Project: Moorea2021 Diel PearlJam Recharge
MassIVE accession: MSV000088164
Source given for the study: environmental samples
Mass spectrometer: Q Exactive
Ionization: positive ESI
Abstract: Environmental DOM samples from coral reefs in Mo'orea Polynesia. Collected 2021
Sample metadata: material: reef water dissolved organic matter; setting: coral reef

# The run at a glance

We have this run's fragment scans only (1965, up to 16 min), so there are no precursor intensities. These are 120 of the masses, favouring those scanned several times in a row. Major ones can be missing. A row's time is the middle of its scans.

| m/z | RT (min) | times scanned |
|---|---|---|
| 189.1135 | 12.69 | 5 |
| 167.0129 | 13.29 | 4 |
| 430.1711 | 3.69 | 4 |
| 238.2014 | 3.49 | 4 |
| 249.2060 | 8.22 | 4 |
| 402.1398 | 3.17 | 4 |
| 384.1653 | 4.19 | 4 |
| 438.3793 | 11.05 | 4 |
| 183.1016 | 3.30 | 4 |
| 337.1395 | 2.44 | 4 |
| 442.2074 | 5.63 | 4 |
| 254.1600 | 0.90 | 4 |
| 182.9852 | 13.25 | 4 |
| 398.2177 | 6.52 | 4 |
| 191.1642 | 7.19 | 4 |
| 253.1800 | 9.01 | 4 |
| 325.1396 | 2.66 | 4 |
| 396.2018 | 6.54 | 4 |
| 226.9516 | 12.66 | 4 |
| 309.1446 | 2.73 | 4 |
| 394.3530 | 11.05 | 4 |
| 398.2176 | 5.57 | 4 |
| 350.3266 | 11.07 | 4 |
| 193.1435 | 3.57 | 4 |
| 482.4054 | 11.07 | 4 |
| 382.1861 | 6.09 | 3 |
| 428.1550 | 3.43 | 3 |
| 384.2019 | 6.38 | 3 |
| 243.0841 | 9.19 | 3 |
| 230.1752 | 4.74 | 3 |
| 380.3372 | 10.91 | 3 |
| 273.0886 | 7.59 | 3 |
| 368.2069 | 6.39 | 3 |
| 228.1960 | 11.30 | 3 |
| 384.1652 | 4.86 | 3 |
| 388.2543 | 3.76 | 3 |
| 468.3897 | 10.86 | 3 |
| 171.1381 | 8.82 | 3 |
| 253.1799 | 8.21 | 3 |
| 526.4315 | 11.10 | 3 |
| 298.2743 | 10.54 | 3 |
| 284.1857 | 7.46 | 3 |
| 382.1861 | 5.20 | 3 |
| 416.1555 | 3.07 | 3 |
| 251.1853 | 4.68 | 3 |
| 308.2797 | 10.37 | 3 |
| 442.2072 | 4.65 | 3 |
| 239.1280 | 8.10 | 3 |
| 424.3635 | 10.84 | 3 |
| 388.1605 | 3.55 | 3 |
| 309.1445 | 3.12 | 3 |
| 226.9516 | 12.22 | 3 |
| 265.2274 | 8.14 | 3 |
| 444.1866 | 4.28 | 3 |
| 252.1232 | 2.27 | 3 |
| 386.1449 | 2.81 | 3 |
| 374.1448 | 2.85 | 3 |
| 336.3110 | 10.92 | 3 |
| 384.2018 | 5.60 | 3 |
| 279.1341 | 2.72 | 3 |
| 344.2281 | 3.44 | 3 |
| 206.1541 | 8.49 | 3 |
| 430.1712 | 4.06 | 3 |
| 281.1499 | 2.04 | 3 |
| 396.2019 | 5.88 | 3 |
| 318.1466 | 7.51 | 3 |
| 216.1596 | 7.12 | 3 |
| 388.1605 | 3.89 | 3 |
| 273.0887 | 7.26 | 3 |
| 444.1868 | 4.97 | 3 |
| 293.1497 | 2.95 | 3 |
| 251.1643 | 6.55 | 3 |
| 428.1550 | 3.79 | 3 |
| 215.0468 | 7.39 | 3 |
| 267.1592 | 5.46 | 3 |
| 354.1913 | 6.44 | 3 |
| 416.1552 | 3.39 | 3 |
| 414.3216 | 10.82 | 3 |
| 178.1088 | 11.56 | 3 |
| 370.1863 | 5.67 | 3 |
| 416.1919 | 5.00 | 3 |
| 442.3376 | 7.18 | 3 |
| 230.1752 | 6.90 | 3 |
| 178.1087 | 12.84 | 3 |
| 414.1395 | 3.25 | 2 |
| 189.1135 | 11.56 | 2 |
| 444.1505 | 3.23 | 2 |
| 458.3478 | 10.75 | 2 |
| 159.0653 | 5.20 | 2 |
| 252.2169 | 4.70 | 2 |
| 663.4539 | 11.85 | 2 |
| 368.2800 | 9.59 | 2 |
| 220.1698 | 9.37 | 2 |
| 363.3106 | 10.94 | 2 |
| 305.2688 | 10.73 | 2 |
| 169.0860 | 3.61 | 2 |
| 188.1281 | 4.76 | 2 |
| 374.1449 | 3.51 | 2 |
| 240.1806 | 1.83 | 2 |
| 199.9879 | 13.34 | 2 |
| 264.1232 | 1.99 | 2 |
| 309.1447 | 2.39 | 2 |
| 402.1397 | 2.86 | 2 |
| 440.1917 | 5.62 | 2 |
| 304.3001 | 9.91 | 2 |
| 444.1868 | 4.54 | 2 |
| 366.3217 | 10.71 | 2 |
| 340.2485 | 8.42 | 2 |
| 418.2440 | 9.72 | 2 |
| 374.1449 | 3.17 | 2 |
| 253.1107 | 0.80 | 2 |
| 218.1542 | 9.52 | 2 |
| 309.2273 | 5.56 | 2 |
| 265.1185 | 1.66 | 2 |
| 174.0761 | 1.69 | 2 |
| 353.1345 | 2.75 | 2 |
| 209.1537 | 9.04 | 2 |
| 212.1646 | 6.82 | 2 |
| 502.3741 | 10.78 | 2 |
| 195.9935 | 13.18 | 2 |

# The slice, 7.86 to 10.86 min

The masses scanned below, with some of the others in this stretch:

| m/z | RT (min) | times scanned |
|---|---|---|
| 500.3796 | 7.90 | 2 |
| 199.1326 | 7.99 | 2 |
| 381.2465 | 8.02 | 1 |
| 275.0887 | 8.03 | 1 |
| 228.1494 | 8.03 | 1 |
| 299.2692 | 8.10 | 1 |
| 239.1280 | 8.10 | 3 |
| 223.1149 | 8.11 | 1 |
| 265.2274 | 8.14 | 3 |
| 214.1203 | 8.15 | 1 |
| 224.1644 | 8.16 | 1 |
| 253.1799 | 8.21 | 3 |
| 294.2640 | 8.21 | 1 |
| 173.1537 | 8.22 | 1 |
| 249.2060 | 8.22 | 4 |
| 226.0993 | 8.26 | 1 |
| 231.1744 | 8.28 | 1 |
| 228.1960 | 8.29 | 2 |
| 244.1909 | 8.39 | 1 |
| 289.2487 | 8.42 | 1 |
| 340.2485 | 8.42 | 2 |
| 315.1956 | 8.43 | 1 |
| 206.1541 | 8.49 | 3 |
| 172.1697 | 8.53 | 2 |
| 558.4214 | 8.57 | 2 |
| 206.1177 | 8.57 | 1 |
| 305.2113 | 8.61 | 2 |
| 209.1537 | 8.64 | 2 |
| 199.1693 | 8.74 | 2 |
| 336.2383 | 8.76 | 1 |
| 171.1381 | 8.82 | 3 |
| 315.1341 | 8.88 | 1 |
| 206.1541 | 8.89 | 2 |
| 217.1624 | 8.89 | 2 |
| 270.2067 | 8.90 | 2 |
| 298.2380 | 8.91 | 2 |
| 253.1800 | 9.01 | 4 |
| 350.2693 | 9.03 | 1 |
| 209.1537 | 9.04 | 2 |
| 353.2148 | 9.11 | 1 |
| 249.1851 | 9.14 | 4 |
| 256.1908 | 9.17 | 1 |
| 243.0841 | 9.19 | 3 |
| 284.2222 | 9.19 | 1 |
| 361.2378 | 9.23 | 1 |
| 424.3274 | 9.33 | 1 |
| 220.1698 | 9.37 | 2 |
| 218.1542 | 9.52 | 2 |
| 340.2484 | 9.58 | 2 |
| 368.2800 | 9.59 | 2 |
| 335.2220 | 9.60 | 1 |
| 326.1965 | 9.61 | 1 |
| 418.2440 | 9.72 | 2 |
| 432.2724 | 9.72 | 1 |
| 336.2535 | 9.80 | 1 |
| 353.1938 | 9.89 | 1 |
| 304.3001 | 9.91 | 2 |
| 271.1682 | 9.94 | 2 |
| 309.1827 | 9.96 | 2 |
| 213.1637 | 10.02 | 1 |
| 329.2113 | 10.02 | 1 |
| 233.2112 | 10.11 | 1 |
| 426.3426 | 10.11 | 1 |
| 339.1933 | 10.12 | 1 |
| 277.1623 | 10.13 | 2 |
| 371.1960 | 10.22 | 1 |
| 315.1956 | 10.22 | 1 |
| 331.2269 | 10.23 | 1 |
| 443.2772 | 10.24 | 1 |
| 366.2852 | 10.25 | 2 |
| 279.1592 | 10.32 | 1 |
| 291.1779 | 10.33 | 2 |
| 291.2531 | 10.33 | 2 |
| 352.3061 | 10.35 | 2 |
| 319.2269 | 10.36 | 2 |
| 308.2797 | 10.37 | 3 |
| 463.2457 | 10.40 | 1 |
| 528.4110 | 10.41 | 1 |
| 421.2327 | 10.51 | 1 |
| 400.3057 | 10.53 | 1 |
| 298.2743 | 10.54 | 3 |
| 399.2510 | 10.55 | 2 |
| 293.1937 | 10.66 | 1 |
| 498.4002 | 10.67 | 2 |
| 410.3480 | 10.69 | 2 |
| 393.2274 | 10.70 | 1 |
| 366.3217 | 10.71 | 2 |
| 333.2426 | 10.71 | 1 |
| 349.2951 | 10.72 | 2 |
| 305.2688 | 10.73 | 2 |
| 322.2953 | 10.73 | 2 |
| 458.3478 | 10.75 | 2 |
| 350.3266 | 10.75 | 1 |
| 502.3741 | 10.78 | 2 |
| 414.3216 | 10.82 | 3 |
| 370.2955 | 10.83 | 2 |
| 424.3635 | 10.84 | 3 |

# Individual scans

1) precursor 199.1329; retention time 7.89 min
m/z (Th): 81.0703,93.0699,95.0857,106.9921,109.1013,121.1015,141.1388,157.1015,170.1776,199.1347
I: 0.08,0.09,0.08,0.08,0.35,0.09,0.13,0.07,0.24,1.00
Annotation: Small ions: 141.1388 C8H17N2+, 121.1015 C9H13+, 109.1013 C8H13+, 95.0857 C7H11+, 93.0699 C7H9+, 81.0703 C6H9+.

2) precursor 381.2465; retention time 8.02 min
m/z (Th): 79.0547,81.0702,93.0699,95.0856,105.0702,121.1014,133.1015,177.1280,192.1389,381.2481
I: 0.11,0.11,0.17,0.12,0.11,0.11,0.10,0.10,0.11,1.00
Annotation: Small ions: 133.1015 C10H13+, 121.1014 C9H13+, 105.0702 C8H9+, 95.0856 C7H11+, 93.0699 C7H9+, 81.0702 C6H9+, 79.0547 C6H7+. Ranked ion formulas (unconfirmed): C22H37O3S+, score 0.11.

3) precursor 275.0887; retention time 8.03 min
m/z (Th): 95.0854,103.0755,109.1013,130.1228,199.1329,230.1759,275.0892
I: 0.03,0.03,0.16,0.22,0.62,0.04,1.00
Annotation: Composition C13H16NaO5+; not identified further. Another ion of the same compound would help confirm this.

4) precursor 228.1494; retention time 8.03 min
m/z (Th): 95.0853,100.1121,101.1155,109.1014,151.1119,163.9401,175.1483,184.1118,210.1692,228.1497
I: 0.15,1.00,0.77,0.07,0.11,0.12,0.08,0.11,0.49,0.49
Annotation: Tentative composition C14H18N3+. A better scan would help confirm this.

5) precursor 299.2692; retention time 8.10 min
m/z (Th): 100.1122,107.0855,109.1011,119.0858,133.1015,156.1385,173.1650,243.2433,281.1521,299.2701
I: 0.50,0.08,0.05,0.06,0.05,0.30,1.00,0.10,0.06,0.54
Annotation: C17H35N2O2+; most likely C17H34N2O2 as [M+H]+. No structure assigned. Estimated probability 0.90.
Peaks:
  299.2701 C17H35N2O2+ precursor
  243.2433 C14H31N2O+ (loss of C3H4O)
  173.1650 C9H21N2O+
  156.1385 C9H18NO+
  133.1015 C10H13+
  119.0858 C9H11+
  109.1011 C8H13+
  107.0855 C8H11+
  100.1122 C6H14N+

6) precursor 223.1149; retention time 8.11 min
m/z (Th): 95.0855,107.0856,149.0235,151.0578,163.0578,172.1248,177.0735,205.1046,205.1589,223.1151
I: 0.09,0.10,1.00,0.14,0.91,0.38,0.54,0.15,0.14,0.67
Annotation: Composition C13H19OS+; not identified further. A better scan would help confirm this. Estimated probability 0.95.
Peaks:
  223.1151 C13H19OS+ precursor
  205.1046 C13H17S+ (loss of H2O)
  177.0735 C11H13S+ (loss of C2H6O)
  172.1248 C13H16+•
  163.0578 C10H11S+ (loss of C3H8O)
  151.0578 C9H11S+ (loss of C4H8O)
  107.0856 C8H11+
  95.0855 C7H11+

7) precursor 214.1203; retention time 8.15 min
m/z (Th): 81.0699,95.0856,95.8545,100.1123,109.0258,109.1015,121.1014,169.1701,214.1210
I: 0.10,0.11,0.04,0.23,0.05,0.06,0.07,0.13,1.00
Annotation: Tentative composition C12H17NNaO+. A better scan would help confirm this. Estimated probability 0.79.
Peaks:
  214.1210 C12H17NNaO+ precursor
  121.1014 C9H13+ (loss of C3H4NNaO)
  109.1015 C8H13+
  100.1123 C6H14N+
  95.0856 C7H11+
  81.0699 C6H9+

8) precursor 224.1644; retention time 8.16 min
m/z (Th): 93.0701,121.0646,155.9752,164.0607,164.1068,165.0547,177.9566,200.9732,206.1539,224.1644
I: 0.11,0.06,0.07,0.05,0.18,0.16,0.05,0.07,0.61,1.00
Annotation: C13H22NO2+; most likely C13H21NO2 as [M+H]+. No structure assigned. Estimated probability 0.83.
Peaks:
  224.1644 C13H22NO2+ precursor
  206.1539 C13H20NO+ (loss of H2O)
  164.1068 C10H14NO+ (loss of C3H8O)
  121.0646 C8H9O+
  93.0701 C7H9+

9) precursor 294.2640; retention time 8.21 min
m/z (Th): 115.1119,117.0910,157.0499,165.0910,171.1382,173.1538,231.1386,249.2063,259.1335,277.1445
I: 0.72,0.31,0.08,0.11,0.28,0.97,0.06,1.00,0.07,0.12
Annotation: C15H36NO4+; most likely C15H32O4 as [M+NH4]+. No structure assigned. Estimated probability 0.89.
Peaks:
  249.2063 C13H29O4+ (loss of C2H7N)
  117.0910 C6H13O2+
  115.1119 C7H15O+
Structure candidates for C15H32O4 [M+NH4]+, most likely first:
  1-[2-[2-(2-ethoxypropoxy)propoxy]propoxy]butane, CCCCOCC(C)OCC(C)OCC(C)OCC, p=0.11
  something else, p=0.89

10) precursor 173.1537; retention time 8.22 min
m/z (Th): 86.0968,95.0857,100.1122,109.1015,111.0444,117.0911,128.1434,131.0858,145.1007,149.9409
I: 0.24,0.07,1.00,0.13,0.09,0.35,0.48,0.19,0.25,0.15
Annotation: Losses from the precursor: C4H8 to 117.0911. Small ions: 128.1434 C8H18N+, 117.0911 C6H13O2+, 100.1122 C6H14N+.

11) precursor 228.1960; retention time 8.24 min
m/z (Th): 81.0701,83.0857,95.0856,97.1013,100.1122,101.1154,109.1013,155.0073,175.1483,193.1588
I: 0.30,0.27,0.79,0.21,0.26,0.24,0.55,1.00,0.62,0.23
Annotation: C13H26NO2+; most likely C13H25NO2 as [M+H]+. No structure assigned. Estimated probability 0.94. Likely class: Fatty Acyls.
Peaks:
  193.1588 C13H21O+ (loss of H2O + NH3)
  175.1483 C13H19+ (loss of 2 H2O + NH3)
  109.1013 C8H13+
  100.1122 C6H14N+
  97.1013 C7H13+
  95.0856 C7H11+
  83.0857 C6H11+
  81.0701 C6H9+
Structure candidates for C13H25NO2 [M+H]+, most likely first:
  13-aminotridec-8-enoic acid, NCCCCC=CCCCCCCC(=O)O, p=0.38
  something else, p=0.62

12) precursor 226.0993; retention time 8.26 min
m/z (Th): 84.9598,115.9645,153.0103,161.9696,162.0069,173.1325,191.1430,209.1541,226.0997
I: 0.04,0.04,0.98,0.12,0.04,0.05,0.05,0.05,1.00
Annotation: Composition C12H17ClNO+; not identified further. Estimated probability 0.97. Likely class: Benzene and substituted derivatives.
Peaks:
  226.0997 C12H17ClNO+ precursor
  153.0103 C8H6ClO+ (loss of C4H11N)

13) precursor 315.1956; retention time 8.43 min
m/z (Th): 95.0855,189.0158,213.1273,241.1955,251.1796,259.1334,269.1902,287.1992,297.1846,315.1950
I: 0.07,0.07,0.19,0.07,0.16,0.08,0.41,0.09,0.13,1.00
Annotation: Level 3: related to the [M+H-H2O]+ ion of 7-hydroxy-1,4a-dimethyl-9-oxo-7-propan-2-yl-2,3,4,4b,5,6,10,10a-octahydrophenanthrene-1-carboxylic acid, CC(C)C1(O)C=C2C(=O)CC3C(C)(C(=O)O)CCCC3(C)C2CC1, with -H2 (-2.0157 Da). That gives C20H27O3+. The scaffold is a hypothesis.
Peaks:
  315.1950 C20H27O3+ precursor
  297.1846 C20H25O2+ (loss of H2O)
  269.1902 C19H25O+ (loss of CH2O2)
  259.1334 C16H19O3+ (loss of C4H8)
  251.1796 C19H23+ (loss of CH2O2 + H2O)
  241.1955 C18H25+ (loss of C2H2O3)
  213.1273 C15H17O+
  95.0855 C7H11+

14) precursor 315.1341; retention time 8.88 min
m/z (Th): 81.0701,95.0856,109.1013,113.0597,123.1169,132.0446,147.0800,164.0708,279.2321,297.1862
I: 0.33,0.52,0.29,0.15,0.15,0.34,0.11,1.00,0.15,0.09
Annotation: C17H19N2O4+; most likely C17H18N2O4 as [M+H]+. No structure assigned. Estimated probability 0.78.
Peaks:
  164.0708 C9H10NO2+
  147.0800 C10H11O+
  132.0446 C8H6NO+
  123.1169 C9H15+
  113.0597 C6H9O2+
  109.1013 C8H13+
  95.0856 C7H11+
  81.0701 C6H9+
Structure candidates for C17H18N2O4 [M+H]+, most likely first:
  COC(=O)Nc1ccc(Cc2ccc(NC(=O)OC)cc2)cc1, p=0.20
  something else, p=0.80

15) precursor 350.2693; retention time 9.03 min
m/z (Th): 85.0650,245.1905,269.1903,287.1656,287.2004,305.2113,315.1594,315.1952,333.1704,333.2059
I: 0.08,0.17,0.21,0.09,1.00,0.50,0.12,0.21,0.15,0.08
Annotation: Composition C21H36NO3+; not identified further. Estimated probability 1.00.
Peaks:
  305.2113 C19H29O3+ (loss of C2H7N)
  287.2004 C19H27O2+
  269.1903 C19H25O+
  245.1905 C17H25O+
  85.0650 C5H9O+

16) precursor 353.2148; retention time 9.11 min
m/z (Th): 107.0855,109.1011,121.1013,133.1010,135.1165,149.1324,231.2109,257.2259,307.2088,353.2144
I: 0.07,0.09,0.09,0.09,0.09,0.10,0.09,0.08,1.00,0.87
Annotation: C20H33O3S+; most likely C20H32O3S as [M+H]+. No structure assigned. Estimated probability 0.87.
Peaks:
  353.2144 C20H33O3S+ precursor
  307.2088 C19H31OS+ (loss of CH2O2)
  257.2259 C19H29+ (loss of CH4O3S)
  231.2109 C17H27+
  149.1324 C11H17+
  135.1165 C10H15+
  133.1010 C10H13+
  121.1013 C9H13+
  109.1011 C8H13+
  107.0855 C8H11+

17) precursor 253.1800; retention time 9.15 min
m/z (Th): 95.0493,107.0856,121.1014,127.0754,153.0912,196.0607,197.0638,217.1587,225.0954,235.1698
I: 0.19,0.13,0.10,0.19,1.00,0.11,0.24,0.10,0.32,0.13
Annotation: Composition C15H25O3+; not identified further. Estimated probability 1.00.
Peaks:
  235.1698 C15H23O2+ (loss of H2O)
  217.1587 C15H21O+ (loss of 2 H2O)
  153.0912 C9H13O2+
  127.0754 C7H11O2+
  121.1014 C9H13+
  107.0856 C8H11+
  95.0493 C6H7O+

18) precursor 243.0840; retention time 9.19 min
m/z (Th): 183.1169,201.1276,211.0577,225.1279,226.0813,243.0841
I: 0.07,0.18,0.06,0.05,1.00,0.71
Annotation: Composition C15H15OS+; not identified further. Estimated probability 0.93.
Peaks:
  243.0841 C15H15OS+ precursor
  226.0813 C15H14S+•
  211.0577 C14H11S+ (loss of CH4O)
  183.1169 C14H15+ (loss of COS)

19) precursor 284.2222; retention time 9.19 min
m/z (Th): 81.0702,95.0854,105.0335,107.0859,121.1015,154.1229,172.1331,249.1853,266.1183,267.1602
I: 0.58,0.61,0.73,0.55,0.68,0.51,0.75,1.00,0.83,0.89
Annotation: Composition C16H30NO3+; not identified further. Estimated probability 1.00.
Peaks:
  249.1853 C16H25O2+ (loss of H2O + NH3)
  172.1331 C9H18NO2+
  154.1229 C9H16NO+
  121.1015 C9H13+
  107.0859 C8H11+
  105.0335 C7H5O+
  95.0854 C7H11+
  81.0702 C6H9+

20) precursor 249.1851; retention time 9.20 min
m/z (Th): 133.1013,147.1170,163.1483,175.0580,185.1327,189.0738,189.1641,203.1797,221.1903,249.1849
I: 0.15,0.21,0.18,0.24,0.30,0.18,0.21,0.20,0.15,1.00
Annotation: Composition C16H25O2+; not identified further. Estimated probability 1.00.
Peaks:
  249.1849 C16H25O2+ precursor
  221.1903 C15H25O+ (loss of CO)
  203.1797 C15H23+ (loss of CH2O2)
  189.1641 C14H21+ (loss of C2H4O2)
  185.1327 C14H17+
  163.1483 C12H19+ (loss of C4H6O2)
  147.1170 C11H15+
  133.1013 C10H13+

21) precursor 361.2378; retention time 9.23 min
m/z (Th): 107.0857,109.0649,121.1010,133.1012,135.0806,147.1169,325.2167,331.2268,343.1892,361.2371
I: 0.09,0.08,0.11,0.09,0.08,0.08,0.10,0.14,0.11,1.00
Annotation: Composition C22H33O4+; not identified further. Estimated probability 0.99.
Peaks:
  361.2371 C22H33O4+ precursor
  331.2268 C21H31O3+ (loss of CH2O)
  325.2167 C22H29O2+ (loss of 2 H2O)
  147.1169 C11H15+
  135.0806 C9H11O+
  133.1012 C10H13+
  121.1010 C9H13+
  109.0649 C7H9O+
  107.0857 C8H11+

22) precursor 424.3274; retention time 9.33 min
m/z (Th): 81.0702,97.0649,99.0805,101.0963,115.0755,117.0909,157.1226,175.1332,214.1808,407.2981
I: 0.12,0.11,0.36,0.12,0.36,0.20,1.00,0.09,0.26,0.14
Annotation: Composition C21H46NO7+; not identified further. Estimated probability 0.98. Likely class: Organooxygen compounds.
Peaks:
  214.1808 C12H24NO2+
  175.1332 C9H19O3+
  157.1226 C9H17O2+
  117.0909 C6H13O2+
  115.0755 C6H11O2+
  101.0963 C6H13O+
  99.0805 C6H11O+
  97.0649 C6H9O+
  81.0702 C6H9+

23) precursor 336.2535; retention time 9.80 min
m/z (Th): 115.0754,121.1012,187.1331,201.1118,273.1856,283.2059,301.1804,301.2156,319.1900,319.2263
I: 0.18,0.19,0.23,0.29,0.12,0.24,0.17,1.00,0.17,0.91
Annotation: Composition C20H34NO3+; not identified further. Estimated probability 1.00.
Peaks:
  319.2263 C20H31O3+ (loss of NH3)
  301.2156 C20H29O2+ (loss of H2O + NH3)
  283.2059 C20H27O+ (loss of 2 H2O + NH3)
  273.1856 C18H25O2+
  187.1331 C10H19O3+
  121.1012 C9H13+
  115.0754 C6H11O2+

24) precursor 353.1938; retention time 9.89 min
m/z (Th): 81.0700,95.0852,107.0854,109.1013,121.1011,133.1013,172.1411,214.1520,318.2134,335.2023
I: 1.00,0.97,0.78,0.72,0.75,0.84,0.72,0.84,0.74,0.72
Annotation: C17H30NaO6+; most likely C17H30O6 as [M+Na]+. No structure assigned. Estimated probability 0.93. Likely class: Fatty Acyls. Another ion of the same compound would help confirm this.
Peaks:
  133.1013 C10H13+
  121.1011 C9H13+
  109.1013 C8H13+
  107.0854 C8H11+
  95.0852 C7H11+
  81.0700 C6H9+

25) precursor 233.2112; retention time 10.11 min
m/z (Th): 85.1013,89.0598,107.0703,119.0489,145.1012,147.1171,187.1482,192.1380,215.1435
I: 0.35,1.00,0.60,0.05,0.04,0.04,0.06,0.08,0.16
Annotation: C13H29O3+; most likely C13H28O3 as [M+H]+. No structure assigned. Estimated probability 0.97.
Peaks:
  107.0703 C4H11O3+
  85.1013 C6H13+
Structure candidates for C13H28O3 [M+H]+, most likely first:
  2-(2-nonoxyethoxy)ethanol, CCCCCCCCCOCCOCCO, p=0.27
  2-[2-(7-methyloctoxy)ethoxy]ethanol, CC(C)CCCCCCOCCOCCO, p=0.10
  something else, p=0.63

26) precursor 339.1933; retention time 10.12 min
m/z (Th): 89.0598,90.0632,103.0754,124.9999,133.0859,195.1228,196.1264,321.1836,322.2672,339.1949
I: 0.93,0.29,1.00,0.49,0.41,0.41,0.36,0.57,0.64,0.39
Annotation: Composition C20H28NaO3+; not identified further. Another ion of the same compound would help confirm this. Estimated probability 0.97.
Peaks:
  339.1949 C20H28NaO3+ precursor
  321.1836 C20H26NaO2+ (loss of H2O)
  103.0754 C5H11O2+

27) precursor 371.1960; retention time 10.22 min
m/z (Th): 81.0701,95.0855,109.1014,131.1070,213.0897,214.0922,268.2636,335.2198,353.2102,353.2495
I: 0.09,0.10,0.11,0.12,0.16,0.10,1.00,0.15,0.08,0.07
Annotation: C18H33ClNaO4+; most likely C18H33ClO4 as [M+Na]+. No structure assigned.

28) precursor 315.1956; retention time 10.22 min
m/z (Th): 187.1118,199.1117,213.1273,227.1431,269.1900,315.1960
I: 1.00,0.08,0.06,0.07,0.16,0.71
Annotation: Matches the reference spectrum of 1,4a-dimethyl-9-oxo-7-propan-2-yl-3,4,10,10a-tetrahydro-2H-phenanthrene-1-carboxylic acid. Formula C20H26O3, ion [M+H]+, structure CC1(C(=O)O)CCCC2(C)c3ccc(C(C)C)cc3C(=O)CC12. Class: Lipids and lipid-like molecules / Prenol lipids.
Peaks:
  315.1960 C20H27O3+ precursor
  269.1900 C19H25O+ (loss of CH2O2)
  227.1431 C16H19O+ (loss of C4H8O2)
  213.1273 C15H17O+
  199.1117 C14H15O+
  187.1118 C13H15O+

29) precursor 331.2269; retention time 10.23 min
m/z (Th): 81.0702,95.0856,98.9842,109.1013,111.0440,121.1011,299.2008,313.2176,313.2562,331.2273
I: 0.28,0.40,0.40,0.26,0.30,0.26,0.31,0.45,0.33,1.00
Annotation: Composition C21H31O3+; not identified further. Estimated probability 0.99.
Peaks:
  331.2273 C21H31O3+ precursor
  299.2008 C20H27O2+ (loss of CH4O)
  121.1011 C9H13+
  111.0440 C6H7O2+
  109.1013 C8H13+
  95.0856 C7H11+
  81.0702 C6H9+

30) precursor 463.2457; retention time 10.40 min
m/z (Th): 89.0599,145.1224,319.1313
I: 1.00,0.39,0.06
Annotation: C24H40KO6+; most likely C24H40O6 as [M+K]+. No structure assigned. Estimated probability 0.86.
Peaks:
  319.1313 C16H24KO4+
  145.1224 C8H17O2+

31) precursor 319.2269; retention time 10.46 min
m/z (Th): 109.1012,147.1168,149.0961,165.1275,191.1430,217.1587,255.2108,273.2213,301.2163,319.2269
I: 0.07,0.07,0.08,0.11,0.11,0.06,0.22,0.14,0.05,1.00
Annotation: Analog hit: 7-hydroxy-1,4a-dimethyl-9-oxo-7-propan-2-yl-2,3,4,4b,5,6,10,10a-octahydrophenanthrene-1-carboxylic acid | CC(C)C1(O)C=C2C(=O)CC3C(C)(C(=O)O)CCCC3(C)C2CC1 | [M+H-H2O]+ | delta +2.0157 | +H2. That gives C20H31O3+. Likely change: two more hydrogens (a reduced form). Treat the relationship as a lead only.
Peaks:
  319.2269 C20H31O3+ precursor
  301.2163 C20H29O2+ (loss of H2O)
  273.2213 C19H29O+ (loss of CH2O2)
  255.2108 C19H27+ (loss of CH2O2 + H2O)
  217.1587 C15H21O+
  191.1430 C13H19O+
  165.1275 C11H17O+
  149.0961 C10H13O+
  147.1168 C11H15+
  109.1012 C8H13+

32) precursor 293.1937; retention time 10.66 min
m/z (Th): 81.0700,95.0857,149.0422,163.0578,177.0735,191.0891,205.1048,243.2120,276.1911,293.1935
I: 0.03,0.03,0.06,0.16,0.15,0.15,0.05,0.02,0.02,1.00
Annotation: Composition C18H29OS+; not identified further. Estimated probability 0.96.
Peaks:
  293.1935 C18H29OS+ precursor
  276.1911 C18H28S+•
  243.2120 C18H27+ (loss of H2OS)
  205.1048 C13H17S+ (loss of C5H12O)
  191.0891 C12H15S+
  177.0735 C11H13S+
  163.0578 C10H11S+
  149.0422 C9H9S+
  95.0857 C7H11+
  81.0700 C6H9+

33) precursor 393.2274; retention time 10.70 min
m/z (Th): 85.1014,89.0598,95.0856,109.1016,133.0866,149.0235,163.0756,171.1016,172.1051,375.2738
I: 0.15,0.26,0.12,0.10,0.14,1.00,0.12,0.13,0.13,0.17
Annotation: C22H33O6+; most likely C22H32O6 as [M+H]+. No structure assigned. Estimated probability 0.95.
Peaks:
  171.1016 C9H15O3+
  163.0756 C10H11O2+
  149.0235 C8H5O3+
  109.1016 C8H13+
  95.0856 C7H11+
  85.1014 C6H13+

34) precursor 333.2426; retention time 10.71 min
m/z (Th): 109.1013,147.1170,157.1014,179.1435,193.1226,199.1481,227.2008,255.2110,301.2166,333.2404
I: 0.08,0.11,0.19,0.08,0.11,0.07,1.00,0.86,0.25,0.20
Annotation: Composition C21H33O3+; not identified further. Estimated probability 0.99.
Peaks:
  333.2404 C21H33O3+ precursor
  301.2166 C20H29O2+ (loss of CH4O)
  255.2110 C19H27+ (loss of C2H6O3)
  227.2008 C14H27O2+
  199.1481 C15H19+
  193.1226 C12H17O2+
  179.1435 C12H19O+
  157.1014 C12H13+
  147.1170 C11H15+
  109.1013 C8H13+

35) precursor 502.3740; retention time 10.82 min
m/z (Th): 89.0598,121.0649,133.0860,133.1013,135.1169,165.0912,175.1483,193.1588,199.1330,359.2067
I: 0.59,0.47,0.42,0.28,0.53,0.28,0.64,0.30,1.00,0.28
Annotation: Tentative composition C27H52NO7+. Estimated probability 0.75.
Peaks:
  359.2067 C18H31O7+
  199.1330 C11H19O3+
  193.1588 C13H21O+
  175.1483 C13H19+
  165.0912 C10H13O2+
  135.1169 C10H15+
  133.1013 C10H13+
  121.0649 C8H9O+

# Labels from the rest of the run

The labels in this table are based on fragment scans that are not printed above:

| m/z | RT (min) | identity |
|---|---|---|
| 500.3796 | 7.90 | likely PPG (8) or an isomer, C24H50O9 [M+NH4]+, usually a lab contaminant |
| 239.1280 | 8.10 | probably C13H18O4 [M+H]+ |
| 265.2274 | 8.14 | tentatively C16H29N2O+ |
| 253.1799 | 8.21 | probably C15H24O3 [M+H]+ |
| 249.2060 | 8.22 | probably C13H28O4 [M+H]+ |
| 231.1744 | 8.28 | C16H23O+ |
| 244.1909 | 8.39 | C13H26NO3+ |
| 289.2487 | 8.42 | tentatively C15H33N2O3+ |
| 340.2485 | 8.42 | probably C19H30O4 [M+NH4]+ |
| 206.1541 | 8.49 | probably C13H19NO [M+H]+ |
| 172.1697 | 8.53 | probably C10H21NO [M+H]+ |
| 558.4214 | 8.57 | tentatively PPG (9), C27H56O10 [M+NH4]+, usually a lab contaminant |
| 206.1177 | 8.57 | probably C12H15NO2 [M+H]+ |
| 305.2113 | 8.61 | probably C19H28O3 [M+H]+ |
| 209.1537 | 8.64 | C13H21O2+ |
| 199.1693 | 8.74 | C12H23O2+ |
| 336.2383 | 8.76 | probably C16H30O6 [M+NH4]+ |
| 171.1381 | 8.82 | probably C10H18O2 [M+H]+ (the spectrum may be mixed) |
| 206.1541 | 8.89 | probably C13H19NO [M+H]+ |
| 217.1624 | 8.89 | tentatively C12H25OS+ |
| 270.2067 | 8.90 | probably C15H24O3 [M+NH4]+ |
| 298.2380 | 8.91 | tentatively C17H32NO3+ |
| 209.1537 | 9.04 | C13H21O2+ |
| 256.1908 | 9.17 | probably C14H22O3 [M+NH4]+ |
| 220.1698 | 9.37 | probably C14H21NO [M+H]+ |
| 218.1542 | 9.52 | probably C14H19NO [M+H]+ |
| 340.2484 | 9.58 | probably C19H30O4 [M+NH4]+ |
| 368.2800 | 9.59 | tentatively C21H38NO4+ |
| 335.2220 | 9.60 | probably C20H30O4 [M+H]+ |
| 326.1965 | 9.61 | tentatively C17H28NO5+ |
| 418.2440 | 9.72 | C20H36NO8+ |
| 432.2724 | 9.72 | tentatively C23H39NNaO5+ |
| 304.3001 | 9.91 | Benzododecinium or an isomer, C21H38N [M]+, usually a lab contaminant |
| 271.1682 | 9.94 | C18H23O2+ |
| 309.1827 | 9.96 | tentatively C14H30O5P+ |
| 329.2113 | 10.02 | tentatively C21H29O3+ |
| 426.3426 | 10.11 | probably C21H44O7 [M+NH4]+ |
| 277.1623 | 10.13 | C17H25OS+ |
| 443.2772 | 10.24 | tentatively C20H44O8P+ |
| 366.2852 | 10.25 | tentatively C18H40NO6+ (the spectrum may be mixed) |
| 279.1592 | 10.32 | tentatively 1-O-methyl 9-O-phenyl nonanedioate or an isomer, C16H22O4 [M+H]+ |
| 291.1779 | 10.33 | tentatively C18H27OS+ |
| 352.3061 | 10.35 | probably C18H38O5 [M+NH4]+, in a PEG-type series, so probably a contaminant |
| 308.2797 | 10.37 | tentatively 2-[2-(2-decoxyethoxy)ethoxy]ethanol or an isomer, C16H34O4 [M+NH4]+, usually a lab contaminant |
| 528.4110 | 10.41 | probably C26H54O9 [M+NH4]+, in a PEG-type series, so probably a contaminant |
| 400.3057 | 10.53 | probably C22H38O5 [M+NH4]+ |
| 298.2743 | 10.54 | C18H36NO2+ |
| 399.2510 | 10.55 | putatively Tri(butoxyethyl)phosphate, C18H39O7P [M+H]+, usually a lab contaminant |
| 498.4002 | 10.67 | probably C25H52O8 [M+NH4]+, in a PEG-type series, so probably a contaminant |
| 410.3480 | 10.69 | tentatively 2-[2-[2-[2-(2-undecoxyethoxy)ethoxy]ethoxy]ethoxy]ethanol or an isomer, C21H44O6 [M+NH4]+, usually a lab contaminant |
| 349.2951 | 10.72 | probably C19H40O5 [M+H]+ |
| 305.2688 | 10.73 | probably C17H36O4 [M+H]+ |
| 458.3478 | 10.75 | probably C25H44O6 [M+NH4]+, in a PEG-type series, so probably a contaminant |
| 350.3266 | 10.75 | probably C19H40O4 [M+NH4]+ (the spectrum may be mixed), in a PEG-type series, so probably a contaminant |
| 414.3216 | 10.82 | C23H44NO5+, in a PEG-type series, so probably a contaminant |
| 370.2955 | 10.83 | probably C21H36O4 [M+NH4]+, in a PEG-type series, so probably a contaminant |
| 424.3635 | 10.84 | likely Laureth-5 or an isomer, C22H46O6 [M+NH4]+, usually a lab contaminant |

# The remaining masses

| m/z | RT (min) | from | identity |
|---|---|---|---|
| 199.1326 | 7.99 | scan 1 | unknown |
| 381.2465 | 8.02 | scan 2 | unknown |
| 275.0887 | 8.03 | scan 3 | probably C13H16NaO5+ |
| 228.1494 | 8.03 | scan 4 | tentatively C14H18N3+ |
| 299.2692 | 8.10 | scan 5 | probably C17H34N2O2 [M+H]+ |
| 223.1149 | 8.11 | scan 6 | probably C13H19OS+ |
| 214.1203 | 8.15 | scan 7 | tentatively C12H17NNaO+ |
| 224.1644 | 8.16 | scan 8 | probably C13H21NO2 [M+H]+ |
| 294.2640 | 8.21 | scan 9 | probably C15H32O4 [M+NH4]+ |
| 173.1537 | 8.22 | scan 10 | unknown |
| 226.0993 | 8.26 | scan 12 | C12H17ClNO+ |
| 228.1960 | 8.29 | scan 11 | probably C13H25NO2 [M+H]+ |
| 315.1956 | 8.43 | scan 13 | C20H27O3+ |
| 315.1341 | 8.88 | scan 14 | probably C17H18N2O4 [M+H]+ |
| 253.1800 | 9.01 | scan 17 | C15H25O3+ |
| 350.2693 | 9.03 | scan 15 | C21H36NO3+ |
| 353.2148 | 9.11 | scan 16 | probably C20H32O3S [M+H]+ |
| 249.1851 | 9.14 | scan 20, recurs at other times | C16H25O2+ (perhaps background, or a peak's tail) |
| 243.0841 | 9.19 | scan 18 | C15H15OS+ |
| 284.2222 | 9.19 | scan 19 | C16H30NO3+ |
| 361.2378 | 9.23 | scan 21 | C22H33O4+ |
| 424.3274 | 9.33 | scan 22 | C21H46NO7+ |
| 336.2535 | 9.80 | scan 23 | C20H34NO3+ |
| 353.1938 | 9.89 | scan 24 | probably C17H30O6 [M+Na]+ |
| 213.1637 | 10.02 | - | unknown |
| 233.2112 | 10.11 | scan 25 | probably C13H28O3 [M+H]+ |
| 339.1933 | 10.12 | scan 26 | probably C20H28NaO3+ |
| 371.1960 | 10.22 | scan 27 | probably C18H33ClO4 [M+Na]+ |
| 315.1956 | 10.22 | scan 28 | putatively 1,4a-dimethyl-9-oxo-7-propan-2-yl-3,4,10,10a-tetrahydro-2H-phenanthrene-1-carboxylic acid, C20H26O3 [M+H]+ |
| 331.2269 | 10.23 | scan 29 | C21H31O3+ |
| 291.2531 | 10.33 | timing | probably [M+H]+ of the molecule that gives 308.2797 (tentatively 2-[2-(2-decoxyethoxy)ethoxy]ethanol or an isomer), usually a lab contaminant |
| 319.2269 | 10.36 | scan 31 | C20H31O3+ |
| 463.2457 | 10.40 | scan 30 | probably C24H40O6 [M+K]+ |
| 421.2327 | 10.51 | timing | probably [M+Na]+ of the molecule that gives 399.2510 (putatively Tri(butoxyethyl)phosphate), usually a lab contaminant |
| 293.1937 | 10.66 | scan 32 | C18H29OS+ |
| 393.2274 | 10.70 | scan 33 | probably C22H32O6 [M+H]+ |
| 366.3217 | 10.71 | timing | probably [M+NH4]+ of the molecule that gives 349.2951 (C19H40O5) |
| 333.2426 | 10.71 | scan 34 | C21H33O3+ |
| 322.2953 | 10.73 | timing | probably [M+NH4]+ of the molecule that gives 305.2688 (C17H36O4) |
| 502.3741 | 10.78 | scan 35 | tentatively C27H52NO7+, in a PEG-type series, so probably a contaminant |

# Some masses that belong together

- At 10.37 min, 2 masses probably come from one molecule, tentatively 2-[2-(2-decoxyethoxy)ethoxy]ethanol or an isomer (C16H34O4), usually a lab contaminant: 308.2797 [M+NH4]+ and 291.2531 [M+H]+.
- At 10.55 min, 2 masses probably come from one molecule, putatively Tri(butoxyethyl)phosphate (C18H39O7P), usually a lab contaminant: 399.2510 [M+H]+ and 421.2327 [M+Na]+.
- At 10.72 min, 2 masses probably come from one molecule, C19H40O5: 349.2951 [M+H]+ and 366.3217 [M+NH4]+.
- At 10.73 min, 2 masses probably come from one molecule, C17H36O4: 305.2688 [M+H]+ and 322.2953 [M+NH4]+.